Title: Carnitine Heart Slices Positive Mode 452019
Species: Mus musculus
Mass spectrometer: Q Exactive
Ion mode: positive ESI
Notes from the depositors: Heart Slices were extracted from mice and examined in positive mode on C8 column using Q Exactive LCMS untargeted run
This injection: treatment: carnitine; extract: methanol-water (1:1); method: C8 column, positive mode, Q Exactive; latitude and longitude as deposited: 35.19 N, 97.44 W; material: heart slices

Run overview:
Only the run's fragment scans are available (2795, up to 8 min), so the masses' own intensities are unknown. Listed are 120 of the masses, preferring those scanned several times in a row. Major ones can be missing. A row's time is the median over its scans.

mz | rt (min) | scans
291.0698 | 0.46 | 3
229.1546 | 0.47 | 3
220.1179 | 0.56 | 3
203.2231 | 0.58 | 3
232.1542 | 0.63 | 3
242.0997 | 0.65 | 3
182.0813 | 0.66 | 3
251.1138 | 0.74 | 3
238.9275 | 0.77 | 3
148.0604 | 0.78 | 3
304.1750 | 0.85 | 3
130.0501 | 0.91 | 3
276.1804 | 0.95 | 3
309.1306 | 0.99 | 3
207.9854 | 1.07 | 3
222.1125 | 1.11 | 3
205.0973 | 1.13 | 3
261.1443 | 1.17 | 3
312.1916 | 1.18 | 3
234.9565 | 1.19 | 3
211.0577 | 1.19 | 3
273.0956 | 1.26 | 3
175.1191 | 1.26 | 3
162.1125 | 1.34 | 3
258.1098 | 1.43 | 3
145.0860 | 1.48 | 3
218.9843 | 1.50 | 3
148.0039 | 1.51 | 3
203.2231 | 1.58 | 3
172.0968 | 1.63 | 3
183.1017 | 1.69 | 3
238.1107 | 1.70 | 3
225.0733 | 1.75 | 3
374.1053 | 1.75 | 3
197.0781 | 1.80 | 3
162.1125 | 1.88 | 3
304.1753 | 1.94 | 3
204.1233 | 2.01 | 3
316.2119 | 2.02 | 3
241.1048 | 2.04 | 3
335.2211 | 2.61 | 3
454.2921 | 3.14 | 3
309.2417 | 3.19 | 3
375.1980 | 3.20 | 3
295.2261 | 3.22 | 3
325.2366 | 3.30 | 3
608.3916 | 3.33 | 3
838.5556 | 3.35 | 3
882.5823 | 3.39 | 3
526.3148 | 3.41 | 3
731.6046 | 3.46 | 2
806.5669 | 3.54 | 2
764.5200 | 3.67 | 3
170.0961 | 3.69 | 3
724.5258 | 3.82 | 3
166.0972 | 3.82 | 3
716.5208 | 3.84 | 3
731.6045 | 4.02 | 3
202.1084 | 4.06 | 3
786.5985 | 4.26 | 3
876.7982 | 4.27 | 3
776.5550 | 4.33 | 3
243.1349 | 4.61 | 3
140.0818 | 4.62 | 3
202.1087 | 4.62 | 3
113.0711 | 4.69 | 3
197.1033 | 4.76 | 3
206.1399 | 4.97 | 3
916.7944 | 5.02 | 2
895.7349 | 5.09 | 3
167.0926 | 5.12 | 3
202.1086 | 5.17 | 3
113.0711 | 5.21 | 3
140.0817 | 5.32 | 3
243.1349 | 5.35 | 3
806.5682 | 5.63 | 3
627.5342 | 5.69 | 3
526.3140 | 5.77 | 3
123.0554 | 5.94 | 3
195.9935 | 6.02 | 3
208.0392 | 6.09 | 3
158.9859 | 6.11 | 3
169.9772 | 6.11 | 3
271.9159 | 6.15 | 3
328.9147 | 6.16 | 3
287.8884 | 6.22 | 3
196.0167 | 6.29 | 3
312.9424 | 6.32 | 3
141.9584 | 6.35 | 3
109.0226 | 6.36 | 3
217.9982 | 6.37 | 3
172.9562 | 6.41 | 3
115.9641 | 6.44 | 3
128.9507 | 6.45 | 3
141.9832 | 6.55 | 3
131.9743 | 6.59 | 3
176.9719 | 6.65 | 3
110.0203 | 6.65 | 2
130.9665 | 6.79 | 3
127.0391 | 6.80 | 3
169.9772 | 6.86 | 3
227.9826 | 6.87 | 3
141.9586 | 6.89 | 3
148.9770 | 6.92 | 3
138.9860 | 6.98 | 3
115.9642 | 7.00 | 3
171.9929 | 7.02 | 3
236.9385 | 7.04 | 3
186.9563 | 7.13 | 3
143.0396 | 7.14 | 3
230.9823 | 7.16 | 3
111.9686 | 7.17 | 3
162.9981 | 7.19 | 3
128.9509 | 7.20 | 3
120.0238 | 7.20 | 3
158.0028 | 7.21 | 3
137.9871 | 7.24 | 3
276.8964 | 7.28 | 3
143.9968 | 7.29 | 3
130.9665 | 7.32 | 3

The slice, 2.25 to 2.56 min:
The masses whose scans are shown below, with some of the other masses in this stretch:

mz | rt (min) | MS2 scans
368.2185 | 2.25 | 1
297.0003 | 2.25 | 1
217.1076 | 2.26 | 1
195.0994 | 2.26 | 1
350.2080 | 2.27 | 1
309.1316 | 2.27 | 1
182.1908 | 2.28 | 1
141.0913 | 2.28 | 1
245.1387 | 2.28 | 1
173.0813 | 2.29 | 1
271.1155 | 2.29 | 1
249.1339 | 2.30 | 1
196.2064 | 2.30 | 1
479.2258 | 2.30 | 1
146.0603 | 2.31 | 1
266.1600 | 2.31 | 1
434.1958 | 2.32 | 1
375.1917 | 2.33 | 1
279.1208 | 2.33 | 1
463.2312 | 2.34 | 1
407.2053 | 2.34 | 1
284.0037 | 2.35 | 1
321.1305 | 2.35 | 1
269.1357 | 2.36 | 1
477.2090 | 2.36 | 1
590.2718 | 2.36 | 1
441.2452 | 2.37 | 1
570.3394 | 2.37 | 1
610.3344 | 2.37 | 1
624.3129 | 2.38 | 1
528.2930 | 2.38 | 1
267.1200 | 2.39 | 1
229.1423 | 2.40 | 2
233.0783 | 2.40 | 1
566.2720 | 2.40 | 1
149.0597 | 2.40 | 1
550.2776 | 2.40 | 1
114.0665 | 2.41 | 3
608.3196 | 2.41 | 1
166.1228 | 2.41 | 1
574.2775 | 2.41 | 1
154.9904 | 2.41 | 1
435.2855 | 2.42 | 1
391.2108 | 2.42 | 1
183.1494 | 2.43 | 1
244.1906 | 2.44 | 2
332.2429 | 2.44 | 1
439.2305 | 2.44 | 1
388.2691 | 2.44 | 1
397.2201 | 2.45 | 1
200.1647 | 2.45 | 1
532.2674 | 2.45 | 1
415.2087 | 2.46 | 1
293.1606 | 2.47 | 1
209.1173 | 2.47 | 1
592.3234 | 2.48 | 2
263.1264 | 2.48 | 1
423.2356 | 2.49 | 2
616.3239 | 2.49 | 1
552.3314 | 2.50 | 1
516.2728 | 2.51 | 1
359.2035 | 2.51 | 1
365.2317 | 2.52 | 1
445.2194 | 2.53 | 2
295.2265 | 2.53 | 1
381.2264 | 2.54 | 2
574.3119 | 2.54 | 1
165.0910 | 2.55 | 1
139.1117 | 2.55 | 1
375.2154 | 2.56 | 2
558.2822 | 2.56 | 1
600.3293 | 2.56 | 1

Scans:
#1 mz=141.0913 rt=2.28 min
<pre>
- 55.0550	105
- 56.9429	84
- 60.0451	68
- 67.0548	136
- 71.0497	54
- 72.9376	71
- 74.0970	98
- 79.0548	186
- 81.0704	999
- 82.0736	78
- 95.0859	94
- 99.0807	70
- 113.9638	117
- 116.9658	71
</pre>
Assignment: The ion is C8H13O2+.
Fragment ions:
  99.0807 C6H11O+ (loss of C2H2O)
  95.0859 C7H11+ (loss of CH2O2)
  81.0704 C6H9+ (loss of C2H4O2)
  79.0548 C6H7+ (loss of C2H6O2)
  71.0497 C4H7O+ (loss of C4H6O)
  67.0548 C5H7+ (loss of C3H6O2)
  55.0550 C4H7+ (loss of C4H6O2)

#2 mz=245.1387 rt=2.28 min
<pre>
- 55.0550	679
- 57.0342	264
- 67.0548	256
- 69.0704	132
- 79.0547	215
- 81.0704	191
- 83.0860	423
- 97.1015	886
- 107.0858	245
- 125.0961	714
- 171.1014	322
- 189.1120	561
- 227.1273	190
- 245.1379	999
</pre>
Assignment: The ion is C12H21O5+.
Fragment ions:
  245.1379 C12H21O5+ precursor
  227.1273 C12H19O4+ (loss of H2O)
  189.1120 C9H17O4+ (loss of C3H4O)
  171.1014 C9H15O3+ (loss of C3H6O2)
  125.0961 C8H13O+
  107.0858 C8H11+
  97.1015 C7H13+
  83.0860 C6H11+
  81.0704 C6H9+
  79.0547 C6H7+
  69.0704 C5H9+
  67.0548 C5H7+
  57.0342 C3H5O+
  55.0550 C4H7+

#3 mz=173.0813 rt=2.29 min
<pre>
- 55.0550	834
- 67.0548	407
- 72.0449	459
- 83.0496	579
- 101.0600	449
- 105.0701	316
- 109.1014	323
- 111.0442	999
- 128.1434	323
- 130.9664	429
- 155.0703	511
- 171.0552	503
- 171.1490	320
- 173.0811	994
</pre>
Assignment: Mass differences fit H2O to 155.0703. Small ions: 111.0442 C6H7O2+, 105.0701 C8H9+, 101.0600 C5H9O2+, 83.0496 C5H7O+, 67.0548 C5H7+, 55.0550 C4H7+. No confident formula. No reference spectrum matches.

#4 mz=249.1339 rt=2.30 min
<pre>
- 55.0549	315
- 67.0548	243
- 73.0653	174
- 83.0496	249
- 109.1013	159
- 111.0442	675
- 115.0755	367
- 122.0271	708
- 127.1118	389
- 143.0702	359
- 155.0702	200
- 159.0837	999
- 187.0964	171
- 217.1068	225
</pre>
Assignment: Small ions: 115.0755 C6H11O2+, 109.1013 C8H13+, 83.0496 C5H7O+, 73.0653 C4H9O+, 67.0548 C5H7+, 55.0549 C4H7+. No confident formula. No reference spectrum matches.

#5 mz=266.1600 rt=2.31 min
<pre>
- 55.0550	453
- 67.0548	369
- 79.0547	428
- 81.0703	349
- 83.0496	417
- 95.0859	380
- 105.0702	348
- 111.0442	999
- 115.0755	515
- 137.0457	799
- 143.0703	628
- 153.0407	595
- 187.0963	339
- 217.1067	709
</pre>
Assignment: Small ions: 115.0755 C6H11O2+, 55.0550 C4H7+. No confident formula. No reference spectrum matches.

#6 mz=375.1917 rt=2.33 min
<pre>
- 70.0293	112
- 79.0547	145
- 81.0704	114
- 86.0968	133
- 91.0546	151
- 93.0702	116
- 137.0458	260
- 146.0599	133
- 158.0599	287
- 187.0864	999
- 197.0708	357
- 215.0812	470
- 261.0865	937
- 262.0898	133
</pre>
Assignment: Small ions: 93.0702 C7H9+, 91.0546 C7H7+, 86.0968 C5H12N+, 81.0704 C6H9+, 79.0547 C6H7+, 70.0293 C3H4NO+. Formula candidates: C20H27N2O5+, score 0.21. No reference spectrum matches.

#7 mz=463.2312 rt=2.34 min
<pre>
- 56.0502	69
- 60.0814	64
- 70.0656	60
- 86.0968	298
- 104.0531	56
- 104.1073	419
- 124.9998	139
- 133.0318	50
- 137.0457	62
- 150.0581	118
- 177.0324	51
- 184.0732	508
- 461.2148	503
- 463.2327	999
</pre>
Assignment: Small ions: 104.1073 C5H14NO+, 86.0968 C5H12N+, 70.0656 C4H8N+, 60.0814 C3H10N+, 56.0502 C3H6N+. No confident formula. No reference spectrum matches.

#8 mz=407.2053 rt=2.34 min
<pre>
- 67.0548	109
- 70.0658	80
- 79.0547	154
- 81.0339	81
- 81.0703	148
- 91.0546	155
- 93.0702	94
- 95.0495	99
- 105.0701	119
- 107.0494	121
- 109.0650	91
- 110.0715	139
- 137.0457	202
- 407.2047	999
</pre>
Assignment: Formula candidates: C21H26F3N4O+, score 0.70. The first would be C21H25F3N4O as [M+H]+. If C21H26F3N4O+: fragment formulas: 137.0457 C5H5N4O+, 110.0715 C5H8N3+, 109.0650 C7H9O+, 107.0494 C7H7O+, 105.0701 C8H9+, 95.0495 C6H7O+, 93.0702 C7H9+, 91.0546 C7H7+, 81.0703 C6H9+, 81.0339 C5H5O+, 70.0658 C4H8N+, 67.0548 C5H7+. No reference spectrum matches.

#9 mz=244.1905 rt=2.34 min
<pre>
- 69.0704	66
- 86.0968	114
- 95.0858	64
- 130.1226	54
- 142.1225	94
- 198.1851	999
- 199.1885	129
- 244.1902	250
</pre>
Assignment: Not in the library, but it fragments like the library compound (CCC=CCCCNC(C(=O)O)C(C)C) offset by +30.0106 = +CH2O. 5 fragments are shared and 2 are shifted. Formula C13H25NO3, [M+H]+. Treat the relationship as a lead only.
Fragment ions:
  244.1902 C13H26NO3+ precursor
  198.1851 C12H24NO+ (loss of CH2O2)
  95.0858 C7H11+
  86.0968 C5H12N+
  69.0704 C5H9+

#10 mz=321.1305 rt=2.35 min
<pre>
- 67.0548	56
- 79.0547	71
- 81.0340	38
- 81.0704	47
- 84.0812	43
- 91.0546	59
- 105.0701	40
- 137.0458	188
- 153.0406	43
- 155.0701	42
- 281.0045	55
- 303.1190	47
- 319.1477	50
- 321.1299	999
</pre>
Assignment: Small ions: 105.0701 C8H9+, 91.0546 C7H7+, 84.0812 C5H10N+, 81.0704 C6H9+, 81.0340 C5H5O+, 79.0547 C6H7+, 67.0548 C5H7+. Formula candidates: C13H25N2O3S2+, score 0.38. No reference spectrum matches.

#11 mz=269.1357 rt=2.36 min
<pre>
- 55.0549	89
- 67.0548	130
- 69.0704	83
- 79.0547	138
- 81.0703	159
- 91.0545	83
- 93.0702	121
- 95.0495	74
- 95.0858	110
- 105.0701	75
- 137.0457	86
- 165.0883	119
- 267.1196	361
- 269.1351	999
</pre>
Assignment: Small ions: 105.0701 C8H9+, 95.0858 C7H11+, 93.0702 C7H9+, 91.0545 C7H7+, 81.0703 C6H9+, 79.0547 C6H7+, 69.0704 C5H9+, 67.0548 C5H7+, 55.0549 C4H7+. No confident formula. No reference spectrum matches.

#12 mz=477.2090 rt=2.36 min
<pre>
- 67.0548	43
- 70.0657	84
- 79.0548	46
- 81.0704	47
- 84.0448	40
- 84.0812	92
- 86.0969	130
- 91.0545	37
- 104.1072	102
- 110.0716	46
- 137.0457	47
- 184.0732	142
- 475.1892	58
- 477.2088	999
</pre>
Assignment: Small ions: 110.0716 C5H8N3+, 104.1072 C5H14NO+, 91.0545 C7H7+, 86.0969 C5H12N+, 84.0812 C5H10N+, 84.0448 C4H6NO+, 81.0704 C6H9+, 79.0548 C6H7+, 70.0657 C4H8N+, 67.0548 C5H7+. Formula candidates: C21H29N6O7+, score 0.15. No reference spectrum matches.

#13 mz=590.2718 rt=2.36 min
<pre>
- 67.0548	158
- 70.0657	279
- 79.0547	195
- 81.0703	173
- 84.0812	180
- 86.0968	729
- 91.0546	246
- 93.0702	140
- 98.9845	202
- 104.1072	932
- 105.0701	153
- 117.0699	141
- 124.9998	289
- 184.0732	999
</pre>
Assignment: Small ions: 117.0699 C9H9+, 105.0701 C8H9+, 104.1072 C5H14NO+, 93.0702 C7H9+, 91.0546 C7H7+, 86.0968 C5H12N+, 84.0812 C5H10N+, 81.0703 C6H9+, 79.0547 C6H7+, 70.0657 C4H8N+, 67.0548 C5H7+. Formula candidates: C27H45NO11P+, score 0.34. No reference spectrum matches.

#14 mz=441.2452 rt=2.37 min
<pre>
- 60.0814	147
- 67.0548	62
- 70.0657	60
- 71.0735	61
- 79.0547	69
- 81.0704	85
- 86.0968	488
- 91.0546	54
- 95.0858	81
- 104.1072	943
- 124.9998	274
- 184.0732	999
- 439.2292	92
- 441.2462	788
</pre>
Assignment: Tentatively the lipid PC 11:0 (C19H38NO8P, [M+H]+). What was isolated is the M+1 isotope of that ion.

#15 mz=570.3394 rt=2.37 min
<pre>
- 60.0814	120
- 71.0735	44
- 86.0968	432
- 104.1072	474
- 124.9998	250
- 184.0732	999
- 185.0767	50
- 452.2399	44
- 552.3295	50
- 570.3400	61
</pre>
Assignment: Tentatively the lipid LPC 18:1;O3 (C26H52NO10P, [M+H]+). A better scan would help confirm this.
Fragment ions:
  570.3400 C26H53NO10P+ precursor
  552.3295 C26H51NO9P+ (loss of H2O)
  452.2399 C20H39NO8P+
  184.0732 C5H15NO4P+
  124.9998 C2H6O4P+
  104.1072 C5H14NO+
  86.0968 C5H12N+
  60.0814 C3H10N+

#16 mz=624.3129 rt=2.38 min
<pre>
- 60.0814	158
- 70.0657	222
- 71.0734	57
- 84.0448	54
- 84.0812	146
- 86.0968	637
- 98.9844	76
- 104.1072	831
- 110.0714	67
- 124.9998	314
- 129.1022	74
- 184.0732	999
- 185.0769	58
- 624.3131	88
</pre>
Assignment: Tentative composition C28H51NO12P+.
Fragment ions:
  624.3131 C28H51NO12P+ precursor
  184.0732 C5H15NO4P+
  124.9998 C2H6O4P+
  104.1072 C5H14NO+
  98.9844 H4O4P+
  86.0968 C5H12N+
  84.0812 C5H10N+
  84.0448 C4H6NO+
  70.0657 C4H8N+
  60.0814 C3H10N+

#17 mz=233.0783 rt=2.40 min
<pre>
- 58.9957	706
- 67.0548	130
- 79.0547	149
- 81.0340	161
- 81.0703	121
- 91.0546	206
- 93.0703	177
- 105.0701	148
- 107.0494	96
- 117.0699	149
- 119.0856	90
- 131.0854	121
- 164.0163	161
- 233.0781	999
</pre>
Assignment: Small ions: 131.0854 C10H11+, 119.0856 C9H11+, 117.0699 C9H9+, 107.0494 C7H7O+, 105.0701 C8H9+, 93.0703 C7H9+, 91.0546 C7H7+, 81.0703 C6H9+, 81.0340 C5H5O+, 79.0547 C6H7+, 67.0548 C5H7+. No confident formula. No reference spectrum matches.

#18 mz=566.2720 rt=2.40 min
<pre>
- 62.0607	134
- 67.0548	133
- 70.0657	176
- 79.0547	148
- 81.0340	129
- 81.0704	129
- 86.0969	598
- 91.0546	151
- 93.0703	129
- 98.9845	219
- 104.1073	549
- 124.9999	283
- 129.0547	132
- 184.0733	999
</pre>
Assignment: Tentative composition C25H45NO11P+.
Fragment ions:
  184.0733 C5H15NO4P+
  129.0547 C6H9O3+
  124.9999 C2H6O4P+
  104.1073 C5H14NO+
  98.9845 H4O4P+
  93.0703 C7H9+
  91.0546 C7H7+
  86.0969 C5H12N+
  81.0704 C6H9+
  81.0340 C5H5O+
  79.0547 C6H7+
  70.0657 C4H8N+
  67.0548 C5H7+
  62.0607 C2H8NO+
Ranked candidates for C25H44NO11P [M+H]+:
  2-(prostaglandin G2)-glycero-3-phosphoethanolamine, CCCCCC(C=CC1C2CC(OO2)C1CC=CCCCC(=O)OC(CO)COP(=O)(O)OCCN)OO: 0.40
  not listed: 0.60

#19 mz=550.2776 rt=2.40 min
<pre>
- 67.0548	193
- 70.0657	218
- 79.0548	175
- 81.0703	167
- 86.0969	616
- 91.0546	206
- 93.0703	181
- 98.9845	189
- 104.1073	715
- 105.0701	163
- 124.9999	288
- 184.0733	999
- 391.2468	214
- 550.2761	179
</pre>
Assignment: Formula candidates: C25H45NO10P+, score 0.74. The first would be C25H44NO10P as [M+H]+. If C25H45NO10P+: fragments: 184.0733 C5H15NO4P+, 124.9999 C2H6O4P+, 105.0701 C8H9+, 104.1073 C5H14NO+, 98.9845 H4O4P+, 93.0703 C7H9+, 91.0546 C7H7+, 86.0969 C5H12N+, 81.0703 C6H9+, 79.0548 C6H7+, 70.0657 C4H8N+, 67.0548 C5H7+. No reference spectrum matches.

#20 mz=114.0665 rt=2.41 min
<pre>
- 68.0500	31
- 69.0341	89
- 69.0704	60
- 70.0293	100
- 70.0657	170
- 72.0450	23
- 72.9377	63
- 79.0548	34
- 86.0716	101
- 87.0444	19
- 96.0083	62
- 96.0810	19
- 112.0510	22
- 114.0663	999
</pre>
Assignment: Ion C4H8N3O+, likely [M+H]+ of C4H7N3O; structure open.

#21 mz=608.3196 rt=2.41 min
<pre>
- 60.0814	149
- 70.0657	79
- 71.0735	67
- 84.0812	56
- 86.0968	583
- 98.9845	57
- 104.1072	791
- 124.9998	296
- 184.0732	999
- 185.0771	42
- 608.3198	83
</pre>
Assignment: Formula candidates: C28H51NO11P+, score 0.86. The first would be C28H50NO11P as [M+H]+. If C28H51NO11P+: assigned product ions: 184.0732 C5H15NO4P+, 124.9998 C2H6O4P+, 104.1072 C5H14NO+, 98.9845 H4O4P+, 86.0968 C5H12N+, 84.0812 C5H10N+, 70.0657 C4H8N+, 60.0814 C3H10N+. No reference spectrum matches.

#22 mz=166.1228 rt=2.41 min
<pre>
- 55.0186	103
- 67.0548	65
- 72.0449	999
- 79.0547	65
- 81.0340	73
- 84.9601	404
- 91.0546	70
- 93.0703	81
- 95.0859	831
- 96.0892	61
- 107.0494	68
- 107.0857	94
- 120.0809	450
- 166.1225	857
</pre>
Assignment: Tentative composition C10H16NO+.
Fragment ions:
  166.1225 C10H16NO+ precursor
  120.0809 C8H10N+ (loss of C2H6O)
  107.0857 C8H11+ (loss of C2H5NO)
  107.0494 C7H7O+ (loss of C3H9N)
  95.0859 C7H11+ (loss of C3H5NO)
  93.0703 C7H9+ (loss of C3H7NO)
  91.0546 C7H7+ (loss of C3H9NO)
  81.0340 C5H5O+ (loss of C5H11N)
  79.0547 C6H7+ (loss of C4H9NO)
  72.0449 C3H6NO+ (loss of C7H10)
  67.0548 C5H7+ (loss of C5H9NO)
  55.0186 C3H3O+

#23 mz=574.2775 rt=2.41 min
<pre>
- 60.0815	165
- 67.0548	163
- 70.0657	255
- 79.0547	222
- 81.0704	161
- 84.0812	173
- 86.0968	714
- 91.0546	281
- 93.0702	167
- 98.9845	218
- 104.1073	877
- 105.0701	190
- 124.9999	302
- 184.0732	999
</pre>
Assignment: Small ions: 105.0701 C8H9+, 104.1073 C5H14NO+, 93.0702 C7H9+, 91.0546 C7H7+, 86.0968 C5H12N+, 84.0812 C5H10N+, 81.0704 C6H9+, 79.0547 C6H7+, 70.0657 C4H8N+, 67.0548 C5H7+, 60.0815 C3H10N+. No confident formula. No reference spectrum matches.

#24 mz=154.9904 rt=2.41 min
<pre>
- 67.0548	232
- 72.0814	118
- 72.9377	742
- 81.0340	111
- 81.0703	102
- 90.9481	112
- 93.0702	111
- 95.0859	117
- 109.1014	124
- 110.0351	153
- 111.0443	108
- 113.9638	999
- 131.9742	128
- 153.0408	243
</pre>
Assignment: Probably not a sample metabolite as such: iron adduct ion, FeC4H7N2O+.

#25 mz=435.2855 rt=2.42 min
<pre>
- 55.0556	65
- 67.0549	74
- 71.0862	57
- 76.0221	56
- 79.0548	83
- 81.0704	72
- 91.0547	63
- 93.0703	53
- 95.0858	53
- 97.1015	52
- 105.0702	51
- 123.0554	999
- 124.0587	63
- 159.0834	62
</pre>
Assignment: Small ions: 105.0702 C8H9+, 97.1015 C7H13+, 95.0858 C7H11+, 93.0703 C7H9+, 91.0547 C7H7+, 81.0704 C6H9+, 79.0548 C6H7+, 71.0862 C5H11+, 67.0549 C5H7+. No confident formula. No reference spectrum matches.

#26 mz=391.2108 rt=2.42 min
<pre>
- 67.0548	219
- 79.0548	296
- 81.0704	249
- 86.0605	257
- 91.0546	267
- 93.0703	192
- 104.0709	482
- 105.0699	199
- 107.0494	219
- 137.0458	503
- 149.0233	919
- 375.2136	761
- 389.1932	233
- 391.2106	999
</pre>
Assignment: Tentative composition C22H31O6+.
Fragment ions:
  391.2106 C22H31O6+ precursor
  149.0233 C8H5O3+
  107.0494 C7H7O+
  105.0699 C8H9+
  93.0703 C7H9+
  91.0546 C7H7+
  81.0704 C6H9+
  79.0548 C6H7+
  67.0548 C5H7+

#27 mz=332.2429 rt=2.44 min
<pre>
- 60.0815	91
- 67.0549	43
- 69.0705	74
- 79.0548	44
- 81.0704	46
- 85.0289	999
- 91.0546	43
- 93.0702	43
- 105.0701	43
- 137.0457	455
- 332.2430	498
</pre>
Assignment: acylcarnitine; CAR 10:0;O; C17H33NO5; [M+H]+.
Fragment ions:
  332.2430 C17H34NO5+ precursor
  137.0457 C4H9O5+
  105.0701 C8H9+
  93.0702 C7H9+
  91.0546 C7H7+
  85.0289 C4H5O2+
  81.0704 C6H9+
  79.0548 C6H7+
  69.0705 C5H9+
  67.0549 C5H7+
  60.0815 C3H10N+

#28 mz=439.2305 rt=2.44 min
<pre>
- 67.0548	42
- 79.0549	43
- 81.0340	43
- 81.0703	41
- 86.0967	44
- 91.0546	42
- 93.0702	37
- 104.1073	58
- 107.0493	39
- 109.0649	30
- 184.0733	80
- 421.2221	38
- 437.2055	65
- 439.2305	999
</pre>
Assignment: Mass differences fit H2O to 421.2221. Small ions: 109.0649 C7H9O+, 107.0493 C7H7O+, 104.1073 C5H14NO+, 93.0702 C7H9+, 91.0546 C7H7+, 86.0967 C5H12N+, 81.0703 C6H9+, 81.0340 C5H5O+, 79.0549 C6H7+, 67.0548 C5H7+. No confident formula. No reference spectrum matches.

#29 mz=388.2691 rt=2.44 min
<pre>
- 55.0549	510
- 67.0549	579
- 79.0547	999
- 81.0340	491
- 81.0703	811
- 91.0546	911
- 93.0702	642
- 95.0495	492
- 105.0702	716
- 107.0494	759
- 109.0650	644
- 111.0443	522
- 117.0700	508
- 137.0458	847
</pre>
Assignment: [M+NH4]+ of C20H34O6; a weak lead is 6-keto-PGF1a, CCCCCC(O)C=CC1C(O)CC(O)C1CC(=O)CCCCC(=O)O or something close to it.
Fragment ions:
  117.0700 C9H9+
  111.0443 C6H7O2+
  109.0650 C7H9O+
  107.0494 C7H7O+
  105.0702 C8H9+
  95.0495 C6H7O+
  93.0702 C7H9+
  91.0546 C7H7+
  81.0703 C6H9+
  81.0340 C5H5O+
  79.0547 C6H7+
  67.0549 C5H7+
  55.0549 C4H7+
Ranked candidates for C20H34O6 [M+NH4]+:
  6-keto-PGF1a, CCCCCC(O)C=CC1C(O)CC(O)C1CC(=O)CCCCC(=O)O: 0.47
  CCCCCC=CCC(O)C=CC(O)C1CC(O)C(CCCC(=O)O)O1: 0.05
  CCCCCC(O)C=CC1C(O)CC2OC(C(O)CCCC(=O)O)CC21: 0.03
  not listed: 0.45

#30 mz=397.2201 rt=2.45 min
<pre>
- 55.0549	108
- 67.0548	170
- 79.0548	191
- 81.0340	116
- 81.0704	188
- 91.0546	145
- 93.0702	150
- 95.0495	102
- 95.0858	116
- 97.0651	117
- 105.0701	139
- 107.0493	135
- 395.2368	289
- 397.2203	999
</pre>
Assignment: Small ions: 107.0493 C7H7O+, 105.0701 C8H9+, 97.0651 C6H9O+, 95.0858 C7H11+, 95.0495 C6H7O+, 93.0702 C7H9+, 91.0546 C7H7+, 81.0704 C6H9+, 81.0340 C5H5O+, 79.0548 C6H7+, 67.0548 C5H7+, 55.0549 C4H7+. No confident formula. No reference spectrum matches.

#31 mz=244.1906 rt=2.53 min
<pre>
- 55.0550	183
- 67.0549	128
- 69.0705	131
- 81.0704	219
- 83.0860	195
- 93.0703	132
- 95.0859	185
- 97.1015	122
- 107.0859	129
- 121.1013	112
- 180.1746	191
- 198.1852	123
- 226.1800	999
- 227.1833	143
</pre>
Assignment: Ion C13H26NO3+, likely [M+H]+ of C13H25NO3; structure open. Likely class: Fatty Acyls.
Fragment ions:
  226.1800 C13H24NO2+ (loss of H2O)
  198.1852 C12H24NO+ (loss of CH2O2)
  180.1746 C12H22N+ (loss of CH2O2 + H2O)
  121.1013 C9H13+
  107.0859 C8H11+
  97.1015 C7H13+
  95.0859 C7H11+
  93.0703 C7H9+
  83.0860 C6H11+
  81.0704 C6H9+
  69.0705 C5H9+
  67.0549 C5H7+
  55.0550 C4H7+
Ranked candidates for C13H25NO3 [M+H]+:
  13-amino-13-oxotridecanoic acid, NC(=O)CCCCCCCCCCCC(=O)O (in silico): 0.21
  not listed: 0.79

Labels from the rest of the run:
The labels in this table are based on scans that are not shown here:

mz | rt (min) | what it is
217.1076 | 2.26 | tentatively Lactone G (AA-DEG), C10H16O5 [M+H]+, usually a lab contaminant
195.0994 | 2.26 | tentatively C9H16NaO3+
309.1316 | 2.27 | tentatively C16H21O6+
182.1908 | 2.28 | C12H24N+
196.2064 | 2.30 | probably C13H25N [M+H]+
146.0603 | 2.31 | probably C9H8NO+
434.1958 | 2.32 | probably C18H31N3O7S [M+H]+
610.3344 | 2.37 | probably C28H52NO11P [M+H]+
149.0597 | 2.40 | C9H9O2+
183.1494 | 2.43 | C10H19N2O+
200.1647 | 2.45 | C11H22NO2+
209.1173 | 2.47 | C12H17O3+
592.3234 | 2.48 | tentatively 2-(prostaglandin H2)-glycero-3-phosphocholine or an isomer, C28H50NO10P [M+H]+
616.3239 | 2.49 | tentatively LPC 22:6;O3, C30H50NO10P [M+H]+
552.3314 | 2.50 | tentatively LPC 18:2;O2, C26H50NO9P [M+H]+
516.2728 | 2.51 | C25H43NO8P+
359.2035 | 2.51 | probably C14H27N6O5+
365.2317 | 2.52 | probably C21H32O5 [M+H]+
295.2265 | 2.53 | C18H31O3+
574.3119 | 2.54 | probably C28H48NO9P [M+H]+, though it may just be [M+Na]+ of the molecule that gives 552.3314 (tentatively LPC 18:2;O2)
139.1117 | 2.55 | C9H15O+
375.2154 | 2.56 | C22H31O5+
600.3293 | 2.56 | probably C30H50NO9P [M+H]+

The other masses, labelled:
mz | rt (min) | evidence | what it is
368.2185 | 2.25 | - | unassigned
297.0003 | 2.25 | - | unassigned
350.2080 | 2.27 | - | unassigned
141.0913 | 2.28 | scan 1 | C8H13O2+
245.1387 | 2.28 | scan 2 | C12H21O5+
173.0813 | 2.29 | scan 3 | unassigned
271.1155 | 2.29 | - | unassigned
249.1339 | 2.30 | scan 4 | unassigned
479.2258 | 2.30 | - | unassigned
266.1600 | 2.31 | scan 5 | unassigned
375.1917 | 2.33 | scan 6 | unassigned
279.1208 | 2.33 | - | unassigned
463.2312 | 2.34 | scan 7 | unassigned
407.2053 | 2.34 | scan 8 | unassigned
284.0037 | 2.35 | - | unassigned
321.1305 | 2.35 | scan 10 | unassigned
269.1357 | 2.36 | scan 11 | unassigned
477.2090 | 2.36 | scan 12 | unassigned
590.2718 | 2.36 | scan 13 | unassigned
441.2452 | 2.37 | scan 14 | perhaps an isotope peak of C19H39NO8P+
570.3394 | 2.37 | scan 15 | tentatively LPC 18:1;O3, C26H52NO10P [M+H]+
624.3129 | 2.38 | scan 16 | tentatively C28H51NO12P+
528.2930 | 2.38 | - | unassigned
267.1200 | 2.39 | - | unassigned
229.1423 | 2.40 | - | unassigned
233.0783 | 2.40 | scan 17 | unassigned
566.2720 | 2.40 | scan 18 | tentatively C25H45NO11P+
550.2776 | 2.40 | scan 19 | unassigned
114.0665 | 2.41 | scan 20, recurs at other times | probably C4H7N3O [M+H]+ (perhaps background, or a peak's tail)
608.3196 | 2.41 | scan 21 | unassigned
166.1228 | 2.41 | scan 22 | tentatively C10H16NO+
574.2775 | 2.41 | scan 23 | unassigned
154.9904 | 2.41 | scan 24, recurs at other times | probably an iron adduct ion (perhaps background, or a peak's tail)
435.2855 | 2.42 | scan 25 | unassigned
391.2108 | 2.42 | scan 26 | tentatively C22H31O6+
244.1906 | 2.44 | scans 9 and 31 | probably C13H25NO3 [M+H]+
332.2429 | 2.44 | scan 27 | CAR 10:0;O, C17H33NO5 [M+H]+
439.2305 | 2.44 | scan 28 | unassigned
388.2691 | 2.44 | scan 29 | tentatively 6-keto-PGF1a or an isomer, C20H34O6 [M+NH4]+
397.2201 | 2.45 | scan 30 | unassigned
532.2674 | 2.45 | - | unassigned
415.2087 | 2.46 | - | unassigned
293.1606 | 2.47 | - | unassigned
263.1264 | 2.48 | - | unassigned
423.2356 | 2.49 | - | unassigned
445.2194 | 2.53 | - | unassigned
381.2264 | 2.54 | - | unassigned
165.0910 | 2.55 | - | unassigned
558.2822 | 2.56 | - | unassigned